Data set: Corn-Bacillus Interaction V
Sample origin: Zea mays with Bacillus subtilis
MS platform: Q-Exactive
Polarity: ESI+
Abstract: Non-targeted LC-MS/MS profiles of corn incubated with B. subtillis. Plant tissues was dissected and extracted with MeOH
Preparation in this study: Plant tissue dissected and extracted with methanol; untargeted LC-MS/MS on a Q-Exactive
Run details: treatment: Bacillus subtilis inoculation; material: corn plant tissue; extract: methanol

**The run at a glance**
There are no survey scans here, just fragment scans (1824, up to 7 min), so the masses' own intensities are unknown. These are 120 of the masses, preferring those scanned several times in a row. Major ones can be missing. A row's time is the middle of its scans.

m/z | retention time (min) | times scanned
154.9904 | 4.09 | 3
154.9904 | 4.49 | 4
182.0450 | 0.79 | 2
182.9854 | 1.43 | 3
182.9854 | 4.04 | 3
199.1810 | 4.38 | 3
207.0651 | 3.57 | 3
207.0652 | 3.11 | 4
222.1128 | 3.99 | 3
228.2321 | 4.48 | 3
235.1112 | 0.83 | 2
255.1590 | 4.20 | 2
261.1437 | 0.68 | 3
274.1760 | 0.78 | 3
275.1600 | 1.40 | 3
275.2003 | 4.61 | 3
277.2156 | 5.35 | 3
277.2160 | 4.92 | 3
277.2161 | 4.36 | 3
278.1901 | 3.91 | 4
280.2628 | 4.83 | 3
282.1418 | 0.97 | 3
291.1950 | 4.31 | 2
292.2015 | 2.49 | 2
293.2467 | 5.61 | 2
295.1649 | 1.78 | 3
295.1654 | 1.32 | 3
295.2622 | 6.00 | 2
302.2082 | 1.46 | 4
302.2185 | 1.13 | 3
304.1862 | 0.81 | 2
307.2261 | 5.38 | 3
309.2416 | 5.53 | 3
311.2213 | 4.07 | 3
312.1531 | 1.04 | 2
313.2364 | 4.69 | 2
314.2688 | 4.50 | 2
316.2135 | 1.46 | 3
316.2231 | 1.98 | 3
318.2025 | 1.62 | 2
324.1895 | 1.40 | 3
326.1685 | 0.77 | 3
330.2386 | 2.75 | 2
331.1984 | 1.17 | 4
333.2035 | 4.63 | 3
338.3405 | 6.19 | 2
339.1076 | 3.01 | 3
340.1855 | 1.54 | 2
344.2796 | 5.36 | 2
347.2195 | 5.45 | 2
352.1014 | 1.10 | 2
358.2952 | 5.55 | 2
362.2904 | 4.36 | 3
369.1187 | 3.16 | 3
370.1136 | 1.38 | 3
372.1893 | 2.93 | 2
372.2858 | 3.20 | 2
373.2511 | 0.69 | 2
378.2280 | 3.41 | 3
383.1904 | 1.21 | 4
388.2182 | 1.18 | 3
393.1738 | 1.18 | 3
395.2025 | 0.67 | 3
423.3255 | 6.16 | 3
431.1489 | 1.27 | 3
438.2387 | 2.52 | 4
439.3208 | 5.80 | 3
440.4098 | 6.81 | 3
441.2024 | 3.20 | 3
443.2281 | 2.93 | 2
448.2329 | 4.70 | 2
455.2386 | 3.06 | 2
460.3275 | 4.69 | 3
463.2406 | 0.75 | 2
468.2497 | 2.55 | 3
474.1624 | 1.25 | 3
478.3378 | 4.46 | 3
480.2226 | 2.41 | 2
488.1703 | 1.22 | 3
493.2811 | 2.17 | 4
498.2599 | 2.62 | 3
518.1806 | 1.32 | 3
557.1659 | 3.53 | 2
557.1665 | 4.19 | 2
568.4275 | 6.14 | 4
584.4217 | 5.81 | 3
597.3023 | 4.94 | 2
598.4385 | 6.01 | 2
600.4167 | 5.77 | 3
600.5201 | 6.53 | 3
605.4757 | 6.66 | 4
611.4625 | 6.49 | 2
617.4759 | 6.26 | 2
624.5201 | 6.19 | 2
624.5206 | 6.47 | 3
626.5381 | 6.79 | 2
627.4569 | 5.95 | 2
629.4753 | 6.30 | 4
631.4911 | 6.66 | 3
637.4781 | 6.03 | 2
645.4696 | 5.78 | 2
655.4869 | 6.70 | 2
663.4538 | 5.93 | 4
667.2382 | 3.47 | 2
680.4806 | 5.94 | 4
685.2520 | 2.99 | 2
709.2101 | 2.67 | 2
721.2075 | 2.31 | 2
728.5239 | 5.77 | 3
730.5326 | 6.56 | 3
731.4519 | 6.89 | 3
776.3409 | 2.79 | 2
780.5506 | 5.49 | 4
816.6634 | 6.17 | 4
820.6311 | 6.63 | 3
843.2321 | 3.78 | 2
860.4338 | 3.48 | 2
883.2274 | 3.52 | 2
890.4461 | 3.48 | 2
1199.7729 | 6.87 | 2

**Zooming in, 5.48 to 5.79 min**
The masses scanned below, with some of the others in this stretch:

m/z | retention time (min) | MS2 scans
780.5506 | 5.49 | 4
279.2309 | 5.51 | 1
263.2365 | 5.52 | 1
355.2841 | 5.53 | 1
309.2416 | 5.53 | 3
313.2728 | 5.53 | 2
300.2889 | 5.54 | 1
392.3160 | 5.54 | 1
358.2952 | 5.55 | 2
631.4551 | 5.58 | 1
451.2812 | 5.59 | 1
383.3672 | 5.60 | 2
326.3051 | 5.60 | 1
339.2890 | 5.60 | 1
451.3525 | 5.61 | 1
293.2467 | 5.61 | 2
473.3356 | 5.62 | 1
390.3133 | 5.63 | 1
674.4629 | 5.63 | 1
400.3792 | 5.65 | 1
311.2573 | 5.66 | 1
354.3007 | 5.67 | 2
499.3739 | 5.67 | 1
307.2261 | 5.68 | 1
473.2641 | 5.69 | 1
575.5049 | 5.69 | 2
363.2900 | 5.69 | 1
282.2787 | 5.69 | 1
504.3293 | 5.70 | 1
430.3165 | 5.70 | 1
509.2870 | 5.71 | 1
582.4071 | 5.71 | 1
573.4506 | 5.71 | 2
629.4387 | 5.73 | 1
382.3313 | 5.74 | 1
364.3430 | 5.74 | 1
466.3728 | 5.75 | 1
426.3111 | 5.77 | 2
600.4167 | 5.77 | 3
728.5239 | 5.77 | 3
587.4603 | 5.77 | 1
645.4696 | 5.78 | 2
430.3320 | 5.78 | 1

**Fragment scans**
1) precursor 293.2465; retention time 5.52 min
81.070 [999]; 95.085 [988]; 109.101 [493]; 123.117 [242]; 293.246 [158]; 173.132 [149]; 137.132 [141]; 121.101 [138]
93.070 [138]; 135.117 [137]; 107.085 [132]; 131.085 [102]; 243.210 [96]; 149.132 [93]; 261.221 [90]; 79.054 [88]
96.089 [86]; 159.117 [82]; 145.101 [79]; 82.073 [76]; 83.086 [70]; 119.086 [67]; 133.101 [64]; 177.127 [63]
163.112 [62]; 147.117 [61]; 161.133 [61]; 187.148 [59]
Tentatively the lipid FA 18:3 methyl ester (C19H32O2, [M+H]+).
Peak formulas, by exact mass: 79.054: C6H7+; 81.070: C6H9+; 83.086: C6H11+; 93.070: C7H9+; 95.085: C7H11+ (loss of C12H22O2); 107.085: C8H11+ (loss of C11H22O2); 109.101: C8H13+ (loss of C11H20O2); 119.086: C9H11+ (loss of C10H22O2); 121.101: C9H13+ (loss of C10H20O2); 123.117: C9H15+ (loss of C10H18O2); 131.085: C10H11+; 133.101: C10H13+ (loss of C9H20O2); 135.117: C10H15+ (loss of C9H18O2); 137.132: C10H17+ (loss of C9H16O2); 145.101: C11H13+; 147.117: C11H15+ (loss of C8H18O2); 149.132: C11H17+ (loss of C8H16O2); 159.117: C12H15+; 161.133: C12H17+ (loss of C7H16O2); 163.112: C11H15O+ (loss of C8H18O); 177.127: C12H17O+ (loss of C7H16O); 243.210: C18H27+; 261.221: C18H29O+ (loss of CH4O); 293.246: C19H33O2+ precursor

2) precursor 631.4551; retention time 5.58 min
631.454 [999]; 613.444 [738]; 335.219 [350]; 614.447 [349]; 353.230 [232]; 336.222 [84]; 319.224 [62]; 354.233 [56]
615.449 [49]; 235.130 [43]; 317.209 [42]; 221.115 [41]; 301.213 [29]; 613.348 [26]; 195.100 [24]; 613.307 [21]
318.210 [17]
Ion C36H64NaO7+, likely [M+Na]+ of C36H64O7; structure open. Class: Fatty Acyls.
Peak formulas, by exact mass: 221.115: C11H18NaO3+; 235.130: C12H20NaO3+; 317.209: C18H30NaO3+; 319.224: C18H32NaO3+; 335.219: C18H32NaO4+; 613.444: C36H62NaO6+ (loss of H2O); 631.454: C36H64NaO7+ precursor

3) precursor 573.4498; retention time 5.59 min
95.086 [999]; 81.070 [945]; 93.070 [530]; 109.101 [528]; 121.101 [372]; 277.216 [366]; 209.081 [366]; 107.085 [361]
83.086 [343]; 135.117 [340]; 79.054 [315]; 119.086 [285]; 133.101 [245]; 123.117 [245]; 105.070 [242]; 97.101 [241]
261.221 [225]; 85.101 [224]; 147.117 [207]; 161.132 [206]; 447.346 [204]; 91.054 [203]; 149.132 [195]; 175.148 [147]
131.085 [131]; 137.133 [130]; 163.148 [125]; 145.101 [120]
Ion formula C36H61O5+; adduct and structure open.
Peak formulas, by exact mass: 79.054: C6H7+; 81.070: C6H9+; 83.086: C6H11+; 85.101: C6H13+; 91.054: C7H7+; 93.070: C7H9+; 95.086: C7H11+; 97.101: C7H13+; 105.070: C8H9+; 107.085: C8H11+; 109.101: C8H13+; 119.086: C9H11+; 121.101: C9H13+; 123.117: C9H15+; 131.085: C10H11+; 133.101: C10H13+; 135.117: C10H15+; 137.133: C10H17+; 145.101: C11H13+; 147.117: C11H15+; 149.132: C11H17+; 161.132: C12H17+; 163.148: C12H19+; 175.148: C13H19+; 209.081: C11H13O4+; 261.221: C18H29O+; 277.216: C18H29O2+; 447.346: C28H47O4+ (loss of C8H14O)

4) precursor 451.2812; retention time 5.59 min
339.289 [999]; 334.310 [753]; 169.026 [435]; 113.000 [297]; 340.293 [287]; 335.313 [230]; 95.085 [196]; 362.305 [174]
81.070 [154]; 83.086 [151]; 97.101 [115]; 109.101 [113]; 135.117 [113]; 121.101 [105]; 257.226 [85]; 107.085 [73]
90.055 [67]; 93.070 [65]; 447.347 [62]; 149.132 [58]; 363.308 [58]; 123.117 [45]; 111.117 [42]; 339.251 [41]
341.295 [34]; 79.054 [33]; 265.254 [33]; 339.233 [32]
Tentatively CCCCCCCCC=CCCCCCCCC(=O)OCC(O)COP(=O)(O)OC or a related isomer (C22H43O7P, [M+H]+). Class: Glycerophospholipids.
Peak formulas, by exact mass: 81.070: C6H9+; 83.086: C6H11+; 93.070: C7H9+; 95.085: C7H11+; 97.101: C7H13+; 107.085: C8H11+; 109.101: C8H13+; 111.117: C8H15+; 113.000: CH6O4P+; 121.101: C9H13+; 123.117: C9H15+; 135.117: C10H15+; 149.132: C11H17+; 169.026: C4H10O5P+; 257.226: C19H29+; 339.289: C21H39O3+ (loss of CH5O4P)

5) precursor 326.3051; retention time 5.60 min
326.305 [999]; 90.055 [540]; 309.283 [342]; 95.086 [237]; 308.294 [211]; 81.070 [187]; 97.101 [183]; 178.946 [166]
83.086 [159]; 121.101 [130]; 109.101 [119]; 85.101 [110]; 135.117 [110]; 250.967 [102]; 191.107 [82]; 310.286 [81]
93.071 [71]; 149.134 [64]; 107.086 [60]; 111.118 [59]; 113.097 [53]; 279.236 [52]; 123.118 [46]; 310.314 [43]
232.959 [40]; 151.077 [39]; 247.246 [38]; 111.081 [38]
Tentatively the lipid NAE 18:1 (C20H39NO2, [M+H]+).
Peak formulas, by exact mass: 81.070: C6H9+; 83.086: C6H11+; 85.101: C6H13+; 90.055: C3H8NO2+; 93.071: C7H9+; 95.086: C7H11+; 97.101: C7H13+; 107.086: C8H11+; 109.101: C8H13+; 111.081: C7H11O+; 111.118: C8H15+; 113.097: C7H13O+; 121.101: C9H13+; 135.117: C10H15+; 308.294: C20H38NO+ (loss of H2O); 326.305: C20H40NO2+ precursor

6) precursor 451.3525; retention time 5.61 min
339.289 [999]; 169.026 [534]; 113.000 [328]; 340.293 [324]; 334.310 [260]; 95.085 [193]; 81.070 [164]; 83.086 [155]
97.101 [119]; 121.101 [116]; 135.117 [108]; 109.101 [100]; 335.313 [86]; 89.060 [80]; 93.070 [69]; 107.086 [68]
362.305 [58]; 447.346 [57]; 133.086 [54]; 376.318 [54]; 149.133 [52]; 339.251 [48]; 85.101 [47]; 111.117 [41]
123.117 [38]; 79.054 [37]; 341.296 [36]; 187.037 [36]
Tentative composition C26H47N2O4+.
Peak formulas, by exact mass: 81.070: C6H9+; 83.086: C6H11+; 85.101: C6H13+; 93.070: C7H9+; 95.085: C7H11+; 97.101: C7H13+; 107.086: C8H11+; 109.101: C8H13+; 111.117: C8H15+; 121.101: C9H13+; 135.117: C10H15+; 149.133: C11H17+; 334.310: C22H40NO+ (loss of C4H7NO3); 339.251: C20H35O4+ (loss of C6H12N2); 339.289: C21H39O3+ (loss of C5H8N2O); 362.305: C23H40NO2+ (loss of C3H7NO2)

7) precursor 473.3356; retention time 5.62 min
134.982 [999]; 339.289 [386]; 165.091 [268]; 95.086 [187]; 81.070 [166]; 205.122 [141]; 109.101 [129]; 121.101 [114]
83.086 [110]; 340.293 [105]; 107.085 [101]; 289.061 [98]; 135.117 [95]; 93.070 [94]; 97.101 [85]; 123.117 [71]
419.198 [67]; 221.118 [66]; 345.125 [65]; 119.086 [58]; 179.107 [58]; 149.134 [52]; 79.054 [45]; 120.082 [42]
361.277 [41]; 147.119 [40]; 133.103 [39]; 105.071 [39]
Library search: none. Formula: undetermined. Small ions: 135.117 C10H15+, 123.117 C9H15+, 121.101 C9H13+, 119.086 C9H11+, 109.101 C8H13+, 107.085 C8H11+, 97.101 C7H13+, 95.086 C7H11+, 93.070 C7H9+, 83.086 C6H11+, 81.070 C6H9+.

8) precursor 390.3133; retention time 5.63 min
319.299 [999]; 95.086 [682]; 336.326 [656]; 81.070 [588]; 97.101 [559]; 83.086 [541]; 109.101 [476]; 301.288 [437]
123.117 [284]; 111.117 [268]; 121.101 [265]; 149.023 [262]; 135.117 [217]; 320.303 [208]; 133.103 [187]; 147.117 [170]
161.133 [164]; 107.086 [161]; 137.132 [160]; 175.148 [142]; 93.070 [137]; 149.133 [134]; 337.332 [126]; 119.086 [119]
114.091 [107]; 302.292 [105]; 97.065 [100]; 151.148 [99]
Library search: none. Formula: undetermined. Small ions: 161.133 C12H17+, 151.148 C11H19+, 149.133 C11H17+, 147.117 C11H15+, 137.132 C10H17+, 135.117 C10H15+, 123.117 C9H15+, 121.101 C9H13+, 119.086 C9H11+, 111.117 C8H15+, 109.101 C8H13+, 107.086 C8H11+, 97.101 C7H13+, 95.086 C7H11+, 93.070 C7H9+, 83.086 C6H11+, 81.070 C6H9+.

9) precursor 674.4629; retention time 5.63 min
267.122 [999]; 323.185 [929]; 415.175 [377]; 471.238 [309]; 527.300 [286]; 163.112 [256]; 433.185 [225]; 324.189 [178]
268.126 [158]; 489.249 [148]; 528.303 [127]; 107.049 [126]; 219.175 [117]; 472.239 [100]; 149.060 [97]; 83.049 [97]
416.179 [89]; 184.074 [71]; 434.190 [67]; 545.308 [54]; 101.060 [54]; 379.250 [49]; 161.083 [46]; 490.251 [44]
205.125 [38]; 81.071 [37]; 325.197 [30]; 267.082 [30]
Likely CC(C)(C)c1cc(CCC(=O)OCC(CO)(CO)COC(=O)CCc2cc(C(C)(C)C)c(O)c(C(C)(C)C)c2)cc(C(C)(C)C)c1O (C39H60O8, [M+NH4]+). Class: Benzene and substituted derivatives.
Ranked candidates for C39H60O8 [M+NH4]+: CC(C)(C)c1cc(CCC(=O)OCC(CO)(CO)COC(=O)CCc2cc(C(C)(C)C)c(O)c(C(C)(C)C)c2)cc(C(C)(C)C)c1O 0.75; not listed 0.25
Peak formulas, by exact mass: 83.049: C5H7O+; 101.060: C5H9O2+; 107.049: C7H7O+ hydroxybenzyl; 149.060: C9H9O2+; 163.112: C11H15O+; 219.175: C15H23O+ (piece *Cc1cc(C(C)(C)C)c(O)c(C(C)(C)C)c1); 267.122: C14H19O5+; 323.185: C18H27O5+; 379.250: C22H35O5+; 433.185: C23H29O8+; 489.249: C27H37O8+ (loss of C12H27N); 545.308: C31H45O8+ (loss of C8H19N)

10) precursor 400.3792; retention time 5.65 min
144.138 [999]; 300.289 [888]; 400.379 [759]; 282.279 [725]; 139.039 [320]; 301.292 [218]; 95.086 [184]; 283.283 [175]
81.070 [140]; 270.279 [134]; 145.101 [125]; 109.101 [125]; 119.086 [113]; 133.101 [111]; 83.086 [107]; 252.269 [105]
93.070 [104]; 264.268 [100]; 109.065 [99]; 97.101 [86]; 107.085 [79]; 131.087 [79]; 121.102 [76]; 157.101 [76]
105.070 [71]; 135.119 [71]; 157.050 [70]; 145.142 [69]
Ion C24H50NO3+, likely [M+H]+ of C24H49NO3; structure open.
Peak formulas, by exact mass: 81.070: C6H9+; 83.086: C6H11+; 93.070: C7H9+; 95.086: C7H11+; 97.101: C7H13+; 105.070: C8H9+; 107.085: C8H11+; 109.065: C7H9O+; 109.101: C8H13+; 119.086: C9H11+; 121.102: C9H13+; 133.101: C10H13+; 144.138: C8H18NO+; 145.101: C11H13+; 252.269: C17H34N+ (loss of C7H16O3); 270.279: C17H36NO+ (loss of C7H14O2); 282.279: C18H36NO+ (loss of C6H14O2); 300.289: C18H38NO2+ (loss of C6H12O); 400.379: C24H50NO3+ precursor

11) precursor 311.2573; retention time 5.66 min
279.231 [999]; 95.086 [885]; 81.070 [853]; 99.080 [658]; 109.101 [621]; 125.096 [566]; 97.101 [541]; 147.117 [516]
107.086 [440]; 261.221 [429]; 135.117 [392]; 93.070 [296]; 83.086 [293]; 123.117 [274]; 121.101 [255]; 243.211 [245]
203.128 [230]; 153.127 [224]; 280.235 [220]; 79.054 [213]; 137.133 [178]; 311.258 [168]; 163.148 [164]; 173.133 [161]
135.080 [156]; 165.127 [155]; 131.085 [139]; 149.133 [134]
Tentatively the lipid FA 18:2;O methyl ester (C19H34O3, [M+H]+).
Peak formulas, by exact mass: 79.054: C6H7+; 81.070: C6H9+; 83.086: C6H11+; 93.070: C7H9+; 95.086: C7H11+; 97.101: C7H13+; 99.080: C6H11O+; 107.086: C8H11+; 109.101: C8H13+; 121.101: C9H13+ (loss of C10H22O3); 123.117: C9H15+ (loss of C10H20O3); 125.096: C8H13O+ (loss of C11H22O2); 131.085: C10H11+; 135.080: C9H11O+; 135.117: C10H15+ (loss of C9H20O3); 137.133: C10H17+ (loss of C9H18O3); 147.117: C11H15+; 149.133: C11H17+ (loss of C8H18O3); 153.127: C10H17O+ (loss of C9H18O2); 163.148: C12H19+ (loss of C7H16O3); 165.127: C11H17O+ (loss of C8H18O2); 243.211: C18H27+; 261.221: C18H29O+; 279.231: C18H31O2+ (loss of CH4O); 311.258: C19H35O3+ precursor

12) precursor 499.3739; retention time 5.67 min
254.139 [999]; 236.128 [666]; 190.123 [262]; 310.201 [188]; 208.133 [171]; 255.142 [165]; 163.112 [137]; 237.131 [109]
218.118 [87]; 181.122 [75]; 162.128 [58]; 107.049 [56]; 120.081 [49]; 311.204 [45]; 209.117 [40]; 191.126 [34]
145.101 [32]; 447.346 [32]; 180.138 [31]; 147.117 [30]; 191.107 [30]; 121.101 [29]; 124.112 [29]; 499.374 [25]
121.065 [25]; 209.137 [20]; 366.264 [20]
Tentative composition C27H51N2O6+.
Peak formulas, by exact mass: 107.049: C7H7O+; 120.081: C8H10N+; 162.128: C11H16N+; 163.112: C11H15O+; 181.122: C11H17O2+; 190.123: C12H16NO+; 208.133: C12H18NO2+; 218.118: C13H16NO2+; 236.128: C13H18NO3+; 254.139: C13H20NO4+; 310.201: C17H28NO4+ (loss of C10H23NO2); 499.374: C27H51N2O6+ precursor

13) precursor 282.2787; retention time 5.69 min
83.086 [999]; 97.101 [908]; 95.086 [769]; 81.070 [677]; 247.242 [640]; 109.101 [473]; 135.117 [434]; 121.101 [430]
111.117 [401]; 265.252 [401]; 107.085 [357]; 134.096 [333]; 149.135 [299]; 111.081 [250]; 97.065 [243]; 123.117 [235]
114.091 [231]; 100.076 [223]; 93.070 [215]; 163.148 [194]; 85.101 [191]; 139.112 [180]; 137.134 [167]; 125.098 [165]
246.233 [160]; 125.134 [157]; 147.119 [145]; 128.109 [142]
Ion formula C18H36NO+; adduct and structure open. Class: Fatty Acyls.
Peak formulas, by exact mass: 81.070: C6H9+; 83.086: C6H11+ (loss of C12H25NO); 85.101: C6H13+ (loss of C12H23NO); 93.070: C7H9+; 95.086: C7H11+ (loss of C11H25NO); 97.065: C6H9O+ (loss of C12H27N); 97.101: C7H13+ (loss of C11H23NO); 100.076: C5H10NO+ (loss of C13H26); 107.085: C8H11+; 109.101: C8H13+ (loss of C10H23NO); 111.081: C7H11O+ (loss of C11H25N); 111.117: C8H15+ (loss of C10H21NO); 114.091: C6H12NO+ (loss of C12H24); 121.101: C9H13+; 123.117: C9H15+ (loss of C9H21NO); 135.117: C10H15+; 139.112: C9H15O+ (loss of C9H21N); 246.233: C18H30+•; 247.242: C18H31+ (loss of H2O + NH3); 265.252: C18H33O+ (loss of NH3)

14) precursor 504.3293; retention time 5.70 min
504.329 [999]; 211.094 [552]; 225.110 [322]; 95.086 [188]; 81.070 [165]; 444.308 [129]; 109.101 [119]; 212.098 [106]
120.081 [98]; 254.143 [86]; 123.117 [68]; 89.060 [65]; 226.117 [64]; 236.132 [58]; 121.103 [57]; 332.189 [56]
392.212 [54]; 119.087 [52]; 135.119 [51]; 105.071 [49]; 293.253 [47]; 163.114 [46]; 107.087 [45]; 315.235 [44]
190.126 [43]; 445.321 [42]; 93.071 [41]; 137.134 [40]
Tentative composition C27H47NNaO6+. This scan alone may not settle the call.
Peak formulas, by exact mass: 81.070: C6H9+; 93.071: C7H9+; 95.086: C7H11+; 107.087: C8H11+; 109.101: C8H13+; 120.081: C8H10N+; 123.117: C9H15+; 211.094: C9H16NaO4+; 225.110: C10H18NaO4+; 444.308: C25H43NNaO4+ (loss of C2H4O2); 504.329: C27H47NNaO6+ precursor

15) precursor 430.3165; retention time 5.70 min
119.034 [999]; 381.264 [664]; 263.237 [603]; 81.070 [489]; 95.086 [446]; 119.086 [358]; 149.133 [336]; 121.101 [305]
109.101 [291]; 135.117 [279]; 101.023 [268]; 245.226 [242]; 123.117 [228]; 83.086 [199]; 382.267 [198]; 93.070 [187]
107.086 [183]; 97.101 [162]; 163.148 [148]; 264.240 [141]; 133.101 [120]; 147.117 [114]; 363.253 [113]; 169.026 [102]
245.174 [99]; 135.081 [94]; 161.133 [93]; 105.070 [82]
Ion C23H44NO6+, likely [M+NH4]+ of C23H40O6; structure open.
Ranked candidates for C23H40O6 [M+NH4]+: COC(=O)CCCCCCCC=CCCCCCCCCOC(=O)CCC(=O)O (in silico) 0.12; CCCCCC(OC(=O)CCCC(=O)O)C(O)CC=CCCCCCCCC=O 0.05; not listed 0.83
Peak formulas, by exact mass: 81.070: C6H9+; 83.086: C6H11+; 93.070: C7H9+; 95.086: C7H11+; 97.101: C7H13+; 101.023: C4H5O3+; 105.070: C8H9+; 107.086: C8H11+; 109.101: C8H13+; 119.034: C4H7O4+; 119.086: C9H11+; 121.101: C9H13+; 123.117: C9H15+; 133.101: C10H13+; 135.081: C9H11O+; 135.117: C10H15+; 147.117: C11H15+; 149.133: C11H17+; 161.133: C12H17+; 163.148: C12H19+; 245.174: C13H25O4+ (loss of C10H19NO2); 263.237: C18H31O+ (loss of C5H13NO5); 363.253: C22H35O4+; 381.264: C22H37O5+

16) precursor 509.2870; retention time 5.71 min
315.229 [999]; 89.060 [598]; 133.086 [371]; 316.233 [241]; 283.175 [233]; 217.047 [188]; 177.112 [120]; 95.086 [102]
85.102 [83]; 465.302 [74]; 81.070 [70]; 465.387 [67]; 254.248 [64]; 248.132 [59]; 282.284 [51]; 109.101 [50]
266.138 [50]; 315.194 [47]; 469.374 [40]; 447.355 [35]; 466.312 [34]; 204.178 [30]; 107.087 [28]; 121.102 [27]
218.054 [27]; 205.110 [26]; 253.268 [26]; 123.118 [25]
Ion C29H42NaO6+, likely [M+Na]+ of C29H42O6; structure open.
Peak formulas, by exact mass: 81.070: C6H9+; 85.102: C6H13+; 95.086: C7H11+; 109.101: C8H13+; 217.047: C10H10NaO4+; 315.229: C19H32NaO2+ (loss of C10H10O4)

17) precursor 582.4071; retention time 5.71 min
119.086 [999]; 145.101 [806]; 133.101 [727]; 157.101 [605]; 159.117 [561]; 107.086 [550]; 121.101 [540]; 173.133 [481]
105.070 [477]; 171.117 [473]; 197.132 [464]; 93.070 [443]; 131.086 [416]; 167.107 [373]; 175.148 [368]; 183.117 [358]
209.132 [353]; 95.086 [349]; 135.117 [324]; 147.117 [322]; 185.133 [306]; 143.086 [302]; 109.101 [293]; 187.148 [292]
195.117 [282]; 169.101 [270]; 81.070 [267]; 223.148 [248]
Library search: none. Formula: undetermined. Small ions: 173.133 C13H17+, 171.117 C13H15+, 169.101 C13H13+, 159.117 C12H15+, 157.101 C12H13+, 147.117 C11H15+, 145.101 C11H13+, 143.086 C11H11+, 135.117 C10H15+, 133.101 C10H13+, 131.086 C10H11+, 121.101 C9H13+, 119.086 C9H11+, 109.101 C8H13+, 107.086 C8H11+, 105.070 C8H9+, 95.086 C7H11+, 93.070 C7H9+, 81.070 C6H9+.

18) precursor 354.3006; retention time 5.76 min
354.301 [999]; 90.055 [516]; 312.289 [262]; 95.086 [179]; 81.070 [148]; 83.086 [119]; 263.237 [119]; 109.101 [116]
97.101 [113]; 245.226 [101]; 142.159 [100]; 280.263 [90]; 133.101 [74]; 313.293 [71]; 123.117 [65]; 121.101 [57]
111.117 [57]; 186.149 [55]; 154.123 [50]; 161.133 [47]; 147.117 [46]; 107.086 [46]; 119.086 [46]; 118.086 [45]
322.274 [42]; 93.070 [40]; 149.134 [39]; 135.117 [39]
Ion C21H40NO3+, likely [M+H]+ of C21H39NO3; structure open. Class: Carboxylic acids and derivatives.
Peak formulas, by exact mass: 81.070: C6H9+; 83.086: C6H11+; 90.055: C3H8NO2+; 93.070: C7H9+; 95.086: C7H11+; 97.101: C7H13+; 107.086: C8H11+; 109.101: C8H13+; 111.117: C8H15+; 118.086: C5H12NO2+; 119.086: C9H11+; 121.101: C9H13+; 123.117: C9H15+; 133.101: C10H13+; 135.117: C10H15+; 142.159: C9H20N+; 147.117: C11H15+; 154.123: C9H16NO+; 161.133: C12H17+; 186.149: C10H20NO2+ (loss of C11H20O); 245.226: C18H29+; 263.237: C18H31O+ (loss of C3H9NO2); 280.263: C18H34NO+ (loss of C3H6O2); 312.289: C19H38NO2+ (loss of C2H2O); 322.274: C20H36NO2+ (loss of CH4O); 354.301: C21H40NO3+ precursor

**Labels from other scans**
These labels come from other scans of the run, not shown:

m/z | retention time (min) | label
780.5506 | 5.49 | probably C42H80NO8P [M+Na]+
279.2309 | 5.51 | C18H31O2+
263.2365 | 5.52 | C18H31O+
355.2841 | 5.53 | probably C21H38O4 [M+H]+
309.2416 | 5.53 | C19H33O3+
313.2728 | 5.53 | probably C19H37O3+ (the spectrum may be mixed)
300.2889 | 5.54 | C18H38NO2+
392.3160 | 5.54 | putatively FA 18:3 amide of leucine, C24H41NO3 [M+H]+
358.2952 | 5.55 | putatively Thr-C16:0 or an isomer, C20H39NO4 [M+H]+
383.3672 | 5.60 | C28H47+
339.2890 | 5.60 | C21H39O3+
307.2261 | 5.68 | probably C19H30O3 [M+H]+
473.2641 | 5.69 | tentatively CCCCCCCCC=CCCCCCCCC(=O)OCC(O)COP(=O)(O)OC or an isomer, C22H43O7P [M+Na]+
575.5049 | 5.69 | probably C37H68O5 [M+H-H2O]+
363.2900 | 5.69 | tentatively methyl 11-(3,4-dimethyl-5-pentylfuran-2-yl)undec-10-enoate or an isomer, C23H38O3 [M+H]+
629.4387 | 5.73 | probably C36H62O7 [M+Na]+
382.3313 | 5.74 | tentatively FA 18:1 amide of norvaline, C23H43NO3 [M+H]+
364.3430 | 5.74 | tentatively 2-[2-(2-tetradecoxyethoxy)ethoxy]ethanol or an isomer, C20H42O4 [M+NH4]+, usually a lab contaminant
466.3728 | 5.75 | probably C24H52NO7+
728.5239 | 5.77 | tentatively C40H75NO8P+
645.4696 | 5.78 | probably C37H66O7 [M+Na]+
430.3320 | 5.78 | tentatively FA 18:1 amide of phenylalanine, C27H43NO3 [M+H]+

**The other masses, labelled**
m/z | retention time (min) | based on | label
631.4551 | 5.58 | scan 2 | probably C36H64O7 [M+Na]+
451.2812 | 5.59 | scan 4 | tentatively CCCCCCCCC=CCCCCCCCC(=O)OCC(O)COP(=O)(O)OC or an isomer, C22H43O7P [M+H]+
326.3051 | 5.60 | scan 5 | tentatively NAE 18:1, C20H39NO2 [M+H]+
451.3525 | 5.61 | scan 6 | tentatively C26H47N2O4+
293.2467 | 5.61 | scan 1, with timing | tentatively FA 18:3 methyl ester, C19H32O2 [M+H]+, though it may just be [M+H-H2O]+ of the molecule that gives 311.2573 (tentatively FA 18:2;O methyl ester)
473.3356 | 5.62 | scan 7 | unlabelled
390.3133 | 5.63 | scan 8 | unlabelled
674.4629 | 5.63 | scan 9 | likely CC(C)(C)c1cc(CCC(=O)OCC(CO)(CO)COC(=O)CCc2cc(C(C)(C)C)c(O)c(C(C)(C)C)c2)cc(C(C)(C)C)c1O, C39H60O8 [M+NH4]+, usually a lab contaminant
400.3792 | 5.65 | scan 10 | probably C24H49NO3 [M+H]+
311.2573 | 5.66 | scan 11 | tentatively FA 18:2;O methyl ester, C19H34O3 [M+H]+
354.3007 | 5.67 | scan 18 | probably C21H39NO3 [M+H]+
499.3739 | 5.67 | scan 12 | tentatively C27H51N2O6+
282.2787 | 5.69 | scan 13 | C18H36NO+
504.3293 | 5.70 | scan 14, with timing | tentatively C27H47NNaO6+, though it may just be [M+NH4]+ of the molecule that gives 509.2870 (C29H42O6)
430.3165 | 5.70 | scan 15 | probably C23H40O6 [M+NH4]+
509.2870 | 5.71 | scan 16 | probably C29H42O6 [M+Na]+
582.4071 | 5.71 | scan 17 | unlabelled
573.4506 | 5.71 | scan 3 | C36H61O5+
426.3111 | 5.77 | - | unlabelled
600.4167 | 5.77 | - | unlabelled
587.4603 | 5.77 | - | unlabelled